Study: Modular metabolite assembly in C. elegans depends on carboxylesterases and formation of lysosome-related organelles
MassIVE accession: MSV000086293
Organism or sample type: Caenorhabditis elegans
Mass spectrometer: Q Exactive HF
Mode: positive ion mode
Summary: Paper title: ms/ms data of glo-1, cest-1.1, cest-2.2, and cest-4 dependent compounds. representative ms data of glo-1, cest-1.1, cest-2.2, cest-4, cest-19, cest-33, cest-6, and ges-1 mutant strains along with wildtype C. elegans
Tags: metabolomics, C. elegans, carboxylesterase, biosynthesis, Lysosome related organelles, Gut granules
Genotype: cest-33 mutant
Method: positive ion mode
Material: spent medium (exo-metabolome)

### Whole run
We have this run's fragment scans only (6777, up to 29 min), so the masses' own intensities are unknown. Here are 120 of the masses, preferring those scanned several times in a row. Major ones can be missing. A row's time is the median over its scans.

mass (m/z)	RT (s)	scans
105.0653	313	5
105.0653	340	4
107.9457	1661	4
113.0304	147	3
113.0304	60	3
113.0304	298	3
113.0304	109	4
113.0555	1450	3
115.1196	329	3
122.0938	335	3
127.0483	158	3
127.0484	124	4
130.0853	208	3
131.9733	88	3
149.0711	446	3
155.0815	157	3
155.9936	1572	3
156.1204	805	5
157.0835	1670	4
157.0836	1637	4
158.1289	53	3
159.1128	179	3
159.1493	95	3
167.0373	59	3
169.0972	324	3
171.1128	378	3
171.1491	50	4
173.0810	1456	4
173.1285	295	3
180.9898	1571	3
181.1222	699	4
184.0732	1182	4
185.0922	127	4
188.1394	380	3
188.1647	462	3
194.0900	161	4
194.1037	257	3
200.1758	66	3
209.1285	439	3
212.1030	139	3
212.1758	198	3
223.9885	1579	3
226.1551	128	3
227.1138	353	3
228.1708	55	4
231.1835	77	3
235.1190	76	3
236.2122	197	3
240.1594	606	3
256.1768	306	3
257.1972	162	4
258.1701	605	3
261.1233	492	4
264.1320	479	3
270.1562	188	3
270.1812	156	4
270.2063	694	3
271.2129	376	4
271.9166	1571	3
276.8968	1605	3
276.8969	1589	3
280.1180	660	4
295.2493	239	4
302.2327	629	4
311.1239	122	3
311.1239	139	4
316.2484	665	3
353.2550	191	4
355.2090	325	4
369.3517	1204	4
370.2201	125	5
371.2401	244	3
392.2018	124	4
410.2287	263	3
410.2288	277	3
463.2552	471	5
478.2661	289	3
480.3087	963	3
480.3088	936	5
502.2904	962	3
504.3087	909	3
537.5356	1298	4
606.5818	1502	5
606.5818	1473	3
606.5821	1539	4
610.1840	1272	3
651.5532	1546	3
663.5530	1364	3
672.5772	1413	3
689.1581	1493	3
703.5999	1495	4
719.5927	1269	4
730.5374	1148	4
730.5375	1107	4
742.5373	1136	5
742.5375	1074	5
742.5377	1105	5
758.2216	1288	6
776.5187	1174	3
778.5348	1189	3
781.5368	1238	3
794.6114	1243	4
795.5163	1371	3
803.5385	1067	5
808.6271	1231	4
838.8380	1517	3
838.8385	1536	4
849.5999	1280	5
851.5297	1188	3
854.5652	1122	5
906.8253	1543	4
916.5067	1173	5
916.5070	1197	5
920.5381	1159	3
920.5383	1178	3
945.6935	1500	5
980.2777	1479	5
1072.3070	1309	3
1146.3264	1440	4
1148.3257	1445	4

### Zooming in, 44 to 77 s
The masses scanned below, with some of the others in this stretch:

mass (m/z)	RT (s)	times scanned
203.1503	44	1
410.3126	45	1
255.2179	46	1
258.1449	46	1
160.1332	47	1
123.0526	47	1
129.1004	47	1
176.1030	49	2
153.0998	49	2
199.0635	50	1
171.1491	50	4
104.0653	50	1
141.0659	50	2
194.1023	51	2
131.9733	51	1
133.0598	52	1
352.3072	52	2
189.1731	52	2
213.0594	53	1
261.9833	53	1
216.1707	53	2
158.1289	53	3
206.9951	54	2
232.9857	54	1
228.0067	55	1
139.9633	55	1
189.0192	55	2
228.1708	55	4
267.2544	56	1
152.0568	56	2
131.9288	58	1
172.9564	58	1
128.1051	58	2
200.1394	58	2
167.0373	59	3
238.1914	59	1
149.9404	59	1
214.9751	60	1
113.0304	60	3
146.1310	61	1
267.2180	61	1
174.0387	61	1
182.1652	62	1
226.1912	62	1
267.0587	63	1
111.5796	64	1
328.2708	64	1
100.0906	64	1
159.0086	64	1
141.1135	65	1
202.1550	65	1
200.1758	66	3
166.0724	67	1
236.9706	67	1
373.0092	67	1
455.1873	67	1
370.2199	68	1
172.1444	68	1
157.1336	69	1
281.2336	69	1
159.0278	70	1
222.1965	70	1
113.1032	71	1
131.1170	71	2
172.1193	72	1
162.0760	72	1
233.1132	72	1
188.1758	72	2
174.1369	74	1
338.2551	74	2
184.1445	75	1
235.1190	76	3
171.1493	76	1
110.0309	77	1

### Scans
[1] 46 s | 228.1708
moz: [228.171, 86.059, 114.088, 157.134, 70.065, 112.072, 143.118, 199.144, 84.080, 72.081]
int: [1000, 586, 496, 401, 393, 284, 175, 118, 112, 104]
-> Ion formula probably C11H22N3O2+.
Peak formulas, by exact mass: 70.065 C4H8N+ loss of C7H14N2O2 | 72.081 C4H10N+ loss of C7H12N2O2 | 84.080 C5H10N+ loss of C6H12N2O2 | 86.059 C4H8NO+ loss of C7H14N2O | 143.118 C7H15N2O+ loss of C4H7NO | 157.134 C8H17N2O+ loss of C3H5NO | 199.144 C10H19N2O2+ loss of CH3N | 228.171 C11H22N3O2+ (precursor)

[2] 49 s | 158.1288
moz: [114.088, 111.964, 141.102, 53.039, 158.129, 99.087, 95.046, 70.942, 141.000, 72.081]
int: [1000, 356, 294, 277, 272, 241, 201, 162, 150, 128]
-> C7H16N3O+; most likely C7H15N3O as [M+H]+. No structure assigned. Some main peaks are unassigned, so the spectrum may be mixed.

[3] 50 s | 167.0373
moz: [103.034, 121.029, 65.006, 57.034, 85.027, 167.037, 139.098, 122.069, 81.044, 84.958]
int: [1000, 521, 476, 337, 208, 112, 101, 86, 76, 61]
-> Ion formula probably C5H11O4S+. The call may need more than this one scan.

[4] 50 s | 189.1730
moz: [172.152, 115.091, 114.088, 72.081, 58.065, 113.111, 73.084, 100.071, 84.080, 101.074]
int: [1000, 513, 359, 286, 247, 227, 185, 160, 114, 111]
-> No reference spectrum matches. Formula: undetermined. By mass alone: 72.081 C4H10N+.

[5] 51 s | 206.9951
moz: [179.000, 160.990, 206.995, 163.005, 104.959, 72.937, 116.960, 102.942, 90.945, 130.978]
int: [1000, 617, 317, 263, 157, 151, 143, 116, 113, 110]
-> Likely iron adduct ion: FeC5H11O5+.

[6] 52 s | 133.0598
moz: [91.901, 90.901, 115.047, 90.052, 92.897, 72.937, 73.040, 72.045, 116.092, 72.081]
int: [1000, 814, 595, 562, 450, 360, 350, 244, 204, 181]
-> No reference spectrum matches. Formula: undetermined. By mass alone: 73.040 C2H5N2O+, 72.045 C3H6NO+.

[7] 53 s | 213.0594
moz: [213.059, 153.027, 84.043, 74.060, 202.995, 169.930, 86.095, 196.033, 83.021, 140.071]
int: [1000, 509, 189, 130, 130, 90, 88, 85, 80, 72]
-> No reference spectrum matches. Formula: undetermined. Neutral losses: NH3 to 196.033.

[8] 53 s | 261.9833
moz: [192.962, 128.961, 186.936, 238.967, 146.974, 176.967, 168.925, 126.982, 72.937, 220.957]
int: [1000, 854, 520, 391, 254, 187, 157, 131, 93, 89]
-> Reads as inorganic or metal-containing ion.

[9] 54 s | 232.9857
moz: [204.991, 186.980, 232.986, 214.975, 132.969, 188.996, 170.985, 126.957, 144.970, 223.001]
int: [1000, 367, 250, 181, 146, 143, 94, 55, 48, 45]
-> Reads as inorganic or metal-containing ion.

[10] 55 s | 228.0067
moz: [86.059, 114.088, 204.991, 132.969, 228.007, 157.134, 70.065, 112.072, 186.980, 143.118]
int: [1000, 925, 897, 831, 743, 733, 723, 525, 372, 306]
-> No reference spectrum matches. Formula: undetermined.

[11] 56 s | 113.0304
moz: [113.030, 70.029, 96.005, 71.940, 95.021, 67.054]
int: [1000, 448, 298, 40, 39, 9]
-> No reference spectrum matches. Formula: undetermined. Neutral losses: NH3 to 96.005.

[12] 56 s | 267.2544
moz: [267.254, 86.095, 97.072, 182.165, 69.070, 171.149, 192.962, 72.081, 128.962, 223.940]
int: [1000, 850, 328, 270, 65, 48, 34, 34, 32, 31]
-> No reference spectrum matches. Formula: undetermined.

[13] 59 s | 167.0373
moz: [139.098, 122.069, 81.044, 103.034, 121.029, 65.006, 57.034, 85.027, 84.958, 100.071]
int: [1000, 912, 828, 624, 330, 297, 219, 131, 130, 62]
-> Ion formula C5H11O4S+; adduct and structure open. This scan alone may not settle the call. Some main peaks are unassigned, so the spectrum may be mixed.

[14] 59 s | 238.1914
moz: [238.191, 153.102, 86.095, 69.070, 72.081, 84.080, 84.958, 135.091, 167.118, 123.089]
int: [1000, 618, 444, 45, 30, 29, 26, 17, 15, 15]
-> C13H24N3O+; most likely C13H23N3O as [M+H]+. No structure assigned.
Peak formulas, by exact mass: 69.070 C5H9+ loss of C8H15N3O | 72.081 C4H10N+ loss of C9H14N2O | 84.080 C5H10N+ loss of C8H14N2O | 86.095 C5H12N+ loss of C8H12N2O | 153.102 C8H13N2O+ loss of C5H11N | 238.191 C13H24N3O+ (precursor)

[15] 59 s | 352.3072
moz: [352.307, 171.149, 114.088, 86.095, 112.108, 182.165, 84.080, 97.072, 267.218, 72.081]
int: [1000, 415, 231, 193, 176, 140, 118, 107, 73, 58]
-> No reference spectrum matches. Formula: undetermined. By mass alone: 72.081 C4H10N+.

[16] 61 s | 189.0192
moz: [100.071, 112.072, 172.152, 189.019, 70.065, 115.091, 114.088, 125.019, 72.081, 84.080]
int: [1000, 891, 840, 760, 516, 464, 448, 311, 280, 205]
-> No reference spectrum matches. Formula: undetermined.

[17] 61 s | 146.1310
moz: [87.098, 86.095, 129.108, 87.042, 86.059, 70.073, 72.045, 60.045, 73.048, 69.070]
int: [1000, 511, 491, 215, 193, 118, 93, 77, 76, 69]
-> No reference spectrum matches. Formula: undetermined.

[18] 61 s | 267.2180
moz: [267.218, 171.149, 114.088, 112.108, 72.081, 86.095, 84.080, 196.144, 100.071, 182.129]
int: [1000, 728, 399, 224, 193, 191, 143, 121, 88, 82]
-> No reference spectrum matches. Formula: undetermined. By mass alone: 72.081 C4H10N+.

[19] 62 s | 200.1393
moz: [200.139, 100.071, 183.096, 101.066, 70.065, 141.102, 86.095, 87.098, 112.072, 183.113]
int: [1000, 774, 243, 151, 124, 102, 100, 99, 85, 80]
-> Ion formula probably C9H18N3O2+. This scan alone may not settle the call.

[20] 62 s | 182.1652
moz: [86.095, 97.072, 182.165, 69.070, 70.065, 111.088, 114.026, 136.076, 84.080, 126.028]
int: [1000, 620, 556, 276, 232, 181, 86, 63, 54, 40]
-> Ion formula probably C10H20N3+.
Peak formulas, by exact mass: 69.070 C5H9+ loss of C5H11N3 | 70.065 C4H8N+ loss of C6H12N2 | 84.080 C5H10N+ loss of C5H10N2 | 86.095 C5H12N+ loss of C5H8N2 | 182.165 C10H20N3+ (precursor)

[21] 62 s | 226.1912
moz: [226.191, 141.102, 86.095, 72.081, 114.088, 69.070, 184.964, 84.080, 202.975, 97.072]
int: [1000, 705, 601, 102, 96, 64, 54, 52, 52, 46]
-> Ion formula probably C12H24N3O+. Another ion of the same compound would help confirm this.
Peak formulas, by exact mass: 69.070 C5H9+ loss of C7H15N3O | 72.081 C4H10N+ loss of C8H14N2O | 84.080 C5H10N+ loss of C7H14N2O | 86.095 C5H12N+ loss of C7H12N2O | 141.102 C7H13N2O+ loss of C5H11N | 226.191 C12H24N3O+ (precursor)

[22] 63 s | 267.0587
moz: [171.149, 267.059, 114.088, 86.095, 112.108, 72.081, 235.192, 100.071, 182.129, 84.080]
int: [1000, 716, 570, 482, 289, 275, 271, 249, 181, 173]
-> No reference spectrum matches. Formula: undetermined. By mass alone: 72.081 C4H10N+.

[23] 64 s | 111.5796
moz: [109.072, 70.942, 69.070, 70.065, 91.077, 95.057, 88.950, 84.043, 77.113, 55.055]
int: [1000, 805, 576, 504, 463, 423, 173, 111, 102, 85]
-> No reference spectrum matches. Formula: undetermined.

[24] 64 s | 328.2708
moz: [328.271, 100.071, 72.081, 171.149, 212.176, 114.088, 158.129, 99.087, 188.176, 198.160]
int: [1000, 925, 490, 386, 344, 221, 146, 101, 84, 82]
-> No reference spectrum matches. Formula: undetermined. By mass alone: 72.081 C4H10N+.

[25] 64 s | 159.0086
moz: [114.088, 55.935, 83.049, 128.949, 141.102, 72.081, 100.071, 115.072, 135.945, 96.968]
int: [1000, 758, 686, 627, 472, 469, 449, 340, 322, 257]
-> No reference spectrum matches. Formula: undetermined. By mass alone: 83.049 C5H7O+.

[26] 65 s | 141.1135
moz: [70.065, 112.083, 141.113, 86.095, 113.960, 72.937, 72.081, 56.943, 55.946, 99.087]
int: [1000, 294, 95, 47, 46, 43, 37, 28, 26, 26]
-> C6H13N4+; most likely C6H12N4 as [M+H]+. No structure assigned.
Peak formulas, by exact mass: 70.065 C4H8N+ loss of C2H5N3 | 86.095 C5H12N+ loss of CHN3 | 141.113 C6H13N4+ (precursor)

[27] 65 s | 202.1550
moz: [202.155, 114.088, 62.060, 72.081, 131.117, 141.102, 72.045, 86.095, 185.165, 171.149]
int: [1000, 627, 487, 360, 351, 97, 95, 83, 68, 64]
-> C9H20N3O2+; most likely C9H19N3O2 as [M+H]+. No structure assigned.
Peak formulas, by exact mass: 62.060 C2H8NO+ loss of C7H12N2O | 72.045 C3H6NO+ loss of C6H14N2O | 72.081 C4H10N+ loss of C5H10N2O2 | 86.095 C5H12N+ loss of C4H8N2O2 | 131.117 C6H15N2O+ loss of C3H5NO | 141.102 C7H13N2O+ loss of C2H7NO | 202.155 C9H20N3O2+ (precursor)

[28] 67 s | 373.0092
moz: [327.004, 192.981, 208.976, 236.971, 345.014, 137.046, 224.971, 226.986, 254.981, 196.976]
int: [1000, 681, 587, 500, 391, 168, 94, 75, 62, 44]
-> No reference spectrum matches. Formula: undetermined. Neutral losses: CO to 345.014, CH2O2 to 327.004.

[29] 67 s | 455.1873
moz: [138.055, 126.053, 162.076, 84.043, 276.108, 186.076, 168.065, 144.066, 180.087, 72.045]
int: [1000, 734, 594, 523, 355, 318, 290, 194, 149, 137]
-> [M+H]+ of C17H30N2O12: (NAG)(MUR)-None, CC(=O)NC1C(OC2C(CO)OC(O)C(N)C2OC(C)C(=O)O)OC(CO)C(O)C1O, or an isomer much like it. Class: Organooxygen compounds.
Peak formulas, by exact mass: 72.045 C3H6NO+ | 84.043 C4H6NO+ | 138.055 C7H8NO2+ | 144.066 C6H10NO3+ | 162.076 C6H12NO4+ | 168.065 C8H10NO3+ | 180.087 C6H14NO5+ | 186.076 C8H12NO4+ | 276.108 C11H18NO7+ loss of C6H13NO5

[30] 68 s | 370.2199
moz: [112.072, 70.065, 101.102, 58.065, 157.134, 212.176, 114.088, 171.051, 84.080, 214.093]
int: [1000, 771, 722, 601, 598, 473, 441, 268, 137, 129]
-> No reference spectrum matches. Formula: undetermined. By mass alone: 70.065 C4H8N+.

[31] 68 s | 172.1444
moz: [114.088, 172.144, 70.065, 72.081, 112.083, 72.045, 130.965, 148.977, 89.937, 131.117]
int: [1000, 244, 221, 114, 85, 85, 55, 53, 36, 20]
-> C8H18N3O+; most likely C8H17N3O as [M+H]+. No structure assigned. Some main peaks are unassigned, so the spectrum may be mixed.

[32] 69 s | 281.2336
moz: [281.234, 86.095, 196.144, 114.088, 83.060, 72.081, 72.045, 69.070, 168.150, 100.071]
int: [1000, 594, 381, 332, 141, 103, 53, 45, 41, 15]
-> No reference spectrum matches. Formula: undetermined. By mass alone: 83.060 C4H7N2+, 72.081 C4H10N+, 72.045 C3H6NO+, 69.070 C5H9+.

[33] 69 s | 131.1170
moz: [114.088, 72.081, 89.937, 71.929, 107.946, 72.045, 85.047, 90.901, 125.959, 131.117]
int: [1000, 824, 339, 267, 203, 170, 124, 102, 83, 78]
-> C6H15N2O+; most likely C6H14N2O as [M+H]+. No structure assigned.

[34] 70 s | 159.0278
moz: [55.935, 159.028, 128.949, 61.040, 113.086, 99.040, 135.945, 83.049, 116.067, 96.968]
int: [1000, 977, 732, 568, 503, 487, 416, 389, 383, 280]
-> Reads as inorganic or metal-containing ion. This scan alone may not settle the call.

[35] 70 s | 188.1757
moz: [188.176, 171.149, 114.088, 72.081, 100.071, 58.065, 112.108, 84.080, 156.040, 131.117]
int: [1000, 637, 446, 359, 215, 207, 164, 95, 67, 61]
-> C9H21N3O, seen as [M+H]+; assigned to N8-Acetylspermidine, CC(=O)NCCCCNCCCN. Class: Carboximidic acids and derivatives.
Peak formulas, by exact mass: 58.065 C3H8N+ loss of C6H14N2O | 72.081 C4H10N+ loss of C5H12N2O | 84.080 C5H10N+ loss of C4H12N2O | 131.117 C6H15N2O+ (*NCCCCNC(C)=O) | 171.149 C9H19N2O+ loss of NH3 | 188.176 C9H22N3O+ (precursor)
Ranked candidates for C9H21N3O [M+H]+: N8-Acetylspermidine, CC(=O)NCCCCNCCCN, p=0.96 | not listed, p=0.04

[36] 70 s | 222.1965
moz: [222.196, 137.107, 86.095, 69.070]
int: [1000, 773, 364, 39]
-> C13H24N3+; most likely C13H23N3 as [M+H]+. No structure assigned.
Peak formulas, by exact mass: 69.070 C5H9+ loss of C8H15N3 | 86.095 C5H12N+ loss of C8H12N2 | 137.107 C8H13N2+ loss of C5H11N | 222.196 C13H24N3+ (precursor)

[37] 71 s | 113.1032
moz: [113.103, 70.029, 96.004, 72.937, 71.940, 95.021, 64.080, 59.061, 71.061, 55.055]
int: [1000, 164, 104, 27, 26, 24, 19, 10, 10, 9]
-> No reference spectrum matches. Formula: undetermined.

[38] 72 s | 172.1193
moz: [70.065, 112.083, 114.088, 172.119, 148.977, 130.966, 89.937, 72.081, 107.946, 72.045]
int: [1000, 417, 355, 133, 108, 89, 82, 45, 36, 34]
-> Ion formula probably C6H14N5O+. The call may need more than this one scan.
Peak formulas, by exact mass: 70.065 C4H8N+ loss of C2H6N4O | 72.081 C4H10N+ loss of C2H4N4O | 172.119 C6H14N5O+ (precursor)

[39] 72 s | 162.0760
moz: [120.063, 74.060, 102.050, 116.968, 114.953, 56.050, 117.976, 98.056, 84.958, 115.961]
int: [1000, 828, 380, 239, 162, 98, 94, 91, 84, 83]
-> Ion formula probably C6H12NO4+. The call may need more than this one scan. Some main peaks are unassigned, so the spectrum may be mixed.

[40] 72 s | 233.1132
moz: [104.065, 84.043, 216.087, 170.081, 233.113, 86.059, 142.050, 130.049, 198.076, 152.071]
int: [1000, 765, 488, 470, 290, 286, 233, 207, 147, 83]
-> Ion formula C9H17N2O5+; adduct and structure open. Class: Carboxylic acids and derivatives.
Peak formulas, by exact mass: 84.043 C4H6NO+ loss of C5H11NO4 | 86.059 C4H8NO+ loss of C5H9NO4 | 130.049 C5H8NO3+ loss of C4H9NO2 | 142.050 C6H8NO3+ loss of C3H9NO2 | 152.071 C8H10NO2+ | 170.081 C8H12NO3+ loss of CH5NO2 | 198.076 C9H12NO4+ loss of H2O + NH3 | 216.087 C9H14NO5+ loss of NH3 | 233.113 C9H17N2O5+ (precursor)

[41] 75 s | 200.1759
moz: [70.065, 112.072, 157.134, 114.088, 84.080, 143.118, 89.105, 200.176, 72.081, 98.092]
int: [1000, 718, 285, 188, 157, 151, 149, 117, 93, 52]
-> Ion formula probably C10H22N3O+. The call may need more than this one scan.
Peak formulas, by exact mass: 70.065 C4H8N+ loss of C6H14N2O | 72.081 C4H10N+ loss of C6H12N2O | 84.080 C5H10N+ loss of C5H12N2O | 143.118 C7H15N2O+ loss of C3H7N | 157.134 C8H17N2O+ loss of C2H5N | 200.176 C10H22N3O+ (precursor)

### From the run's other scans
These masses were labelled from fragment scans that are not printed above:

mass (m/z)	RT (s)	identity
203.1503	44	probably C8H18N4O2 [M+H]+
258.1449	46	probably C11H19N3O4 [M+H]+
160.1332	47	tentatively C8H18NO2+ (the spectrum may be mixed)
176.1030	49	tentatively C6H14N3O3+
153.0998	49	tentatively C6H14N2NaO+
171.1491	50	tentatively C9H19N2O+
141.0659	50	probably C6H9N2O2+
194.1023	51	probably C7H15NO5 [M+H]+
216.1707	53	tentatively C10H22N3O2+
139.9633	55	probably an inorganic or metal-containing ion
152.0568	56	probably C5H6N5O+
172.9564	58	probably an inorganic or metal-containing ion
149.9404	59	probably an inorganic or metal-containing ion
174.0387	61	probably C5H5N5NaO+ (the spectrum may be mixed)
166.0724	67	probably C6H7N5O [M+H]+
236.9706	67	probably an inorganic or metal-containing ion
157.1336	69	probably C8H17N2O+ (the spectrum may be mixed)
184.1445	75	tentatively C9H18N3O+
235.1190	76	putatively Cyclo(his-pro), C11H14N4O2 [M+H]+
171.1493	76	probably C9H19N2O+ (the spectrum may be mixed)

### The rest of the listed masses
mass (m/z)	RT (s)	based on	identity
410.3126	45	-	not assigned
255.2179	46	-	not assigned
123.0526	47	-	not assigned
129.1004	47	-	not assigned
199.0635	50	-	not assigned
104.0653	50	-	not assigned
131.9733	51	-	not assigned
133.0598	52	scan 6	not assigned
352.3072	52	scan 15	not assigned
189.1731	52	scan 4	not assigned
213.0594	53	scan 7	not assigned
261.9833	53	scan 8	probably an inorganic or metal-containing ion
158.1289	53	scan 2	probably C7H15N3O [M+H]+ (the spectrum may be mixed)
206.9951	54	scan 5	probably an iron adduct ion
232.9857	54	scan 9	probably an inorganic or metal-containing ion
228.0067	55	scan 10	not assigned
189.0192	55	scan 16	not assigned
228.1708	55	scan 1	tentatively C11H22N3O2+
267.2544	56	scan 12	not assigned
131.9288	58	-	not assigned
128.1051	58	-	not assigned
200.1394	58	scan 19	tentatively C9H18N3O2+
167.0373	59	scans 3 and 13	tentatively C5H11O4S+
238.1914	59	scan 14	probably C13H23N3O [M+H]+
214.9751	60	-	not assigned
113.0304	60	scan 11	not assigned
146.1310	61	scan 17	not assigned
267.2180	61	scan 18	not assigned
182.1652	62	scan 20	tentatively C10H20N3+
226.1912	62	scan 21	tentatively C12H24N3O+
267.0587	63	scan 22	not assigned
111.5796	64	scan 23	not assigned
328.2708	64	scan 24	not assigned
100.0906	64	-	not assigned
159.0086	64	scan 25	not assigned
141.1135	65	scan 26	probably C6H12N4 [M+H]+
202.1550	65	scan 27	probably C9H19N3O2 [M+H]+
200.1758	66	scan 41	tentatively C10H22N3O+
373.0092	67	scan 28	not assigned
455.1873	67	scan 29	(NAG)(MUR)-None or an isomer, C17H30N2O12 [M+H]+
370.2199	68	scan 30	not assigned
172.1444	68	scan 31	probably C8H17N3O [M+H]+ (the spectrum may be mixed)
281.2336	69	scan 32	not assigned
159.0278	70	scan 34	probably an inorganic or metal-containing ion
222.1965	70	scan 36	probably C13H23N3 [M+H]+
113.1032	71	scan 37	not assigned
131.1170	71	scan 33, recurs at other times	probably C6H14N2O [M+H]+ (perhaps background, or a peak's tail)
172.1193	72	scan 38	tentatively C6H14N5O+
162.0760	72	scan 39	tentatively C6H12NO4+ (the spectrum may be mixed)
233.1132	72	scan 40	C9H17N2O5+
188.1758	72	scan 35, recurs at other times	N8-Acetylspermidine, C9H21N3O [M+H]+ (perhaps background, or a peak's tail)
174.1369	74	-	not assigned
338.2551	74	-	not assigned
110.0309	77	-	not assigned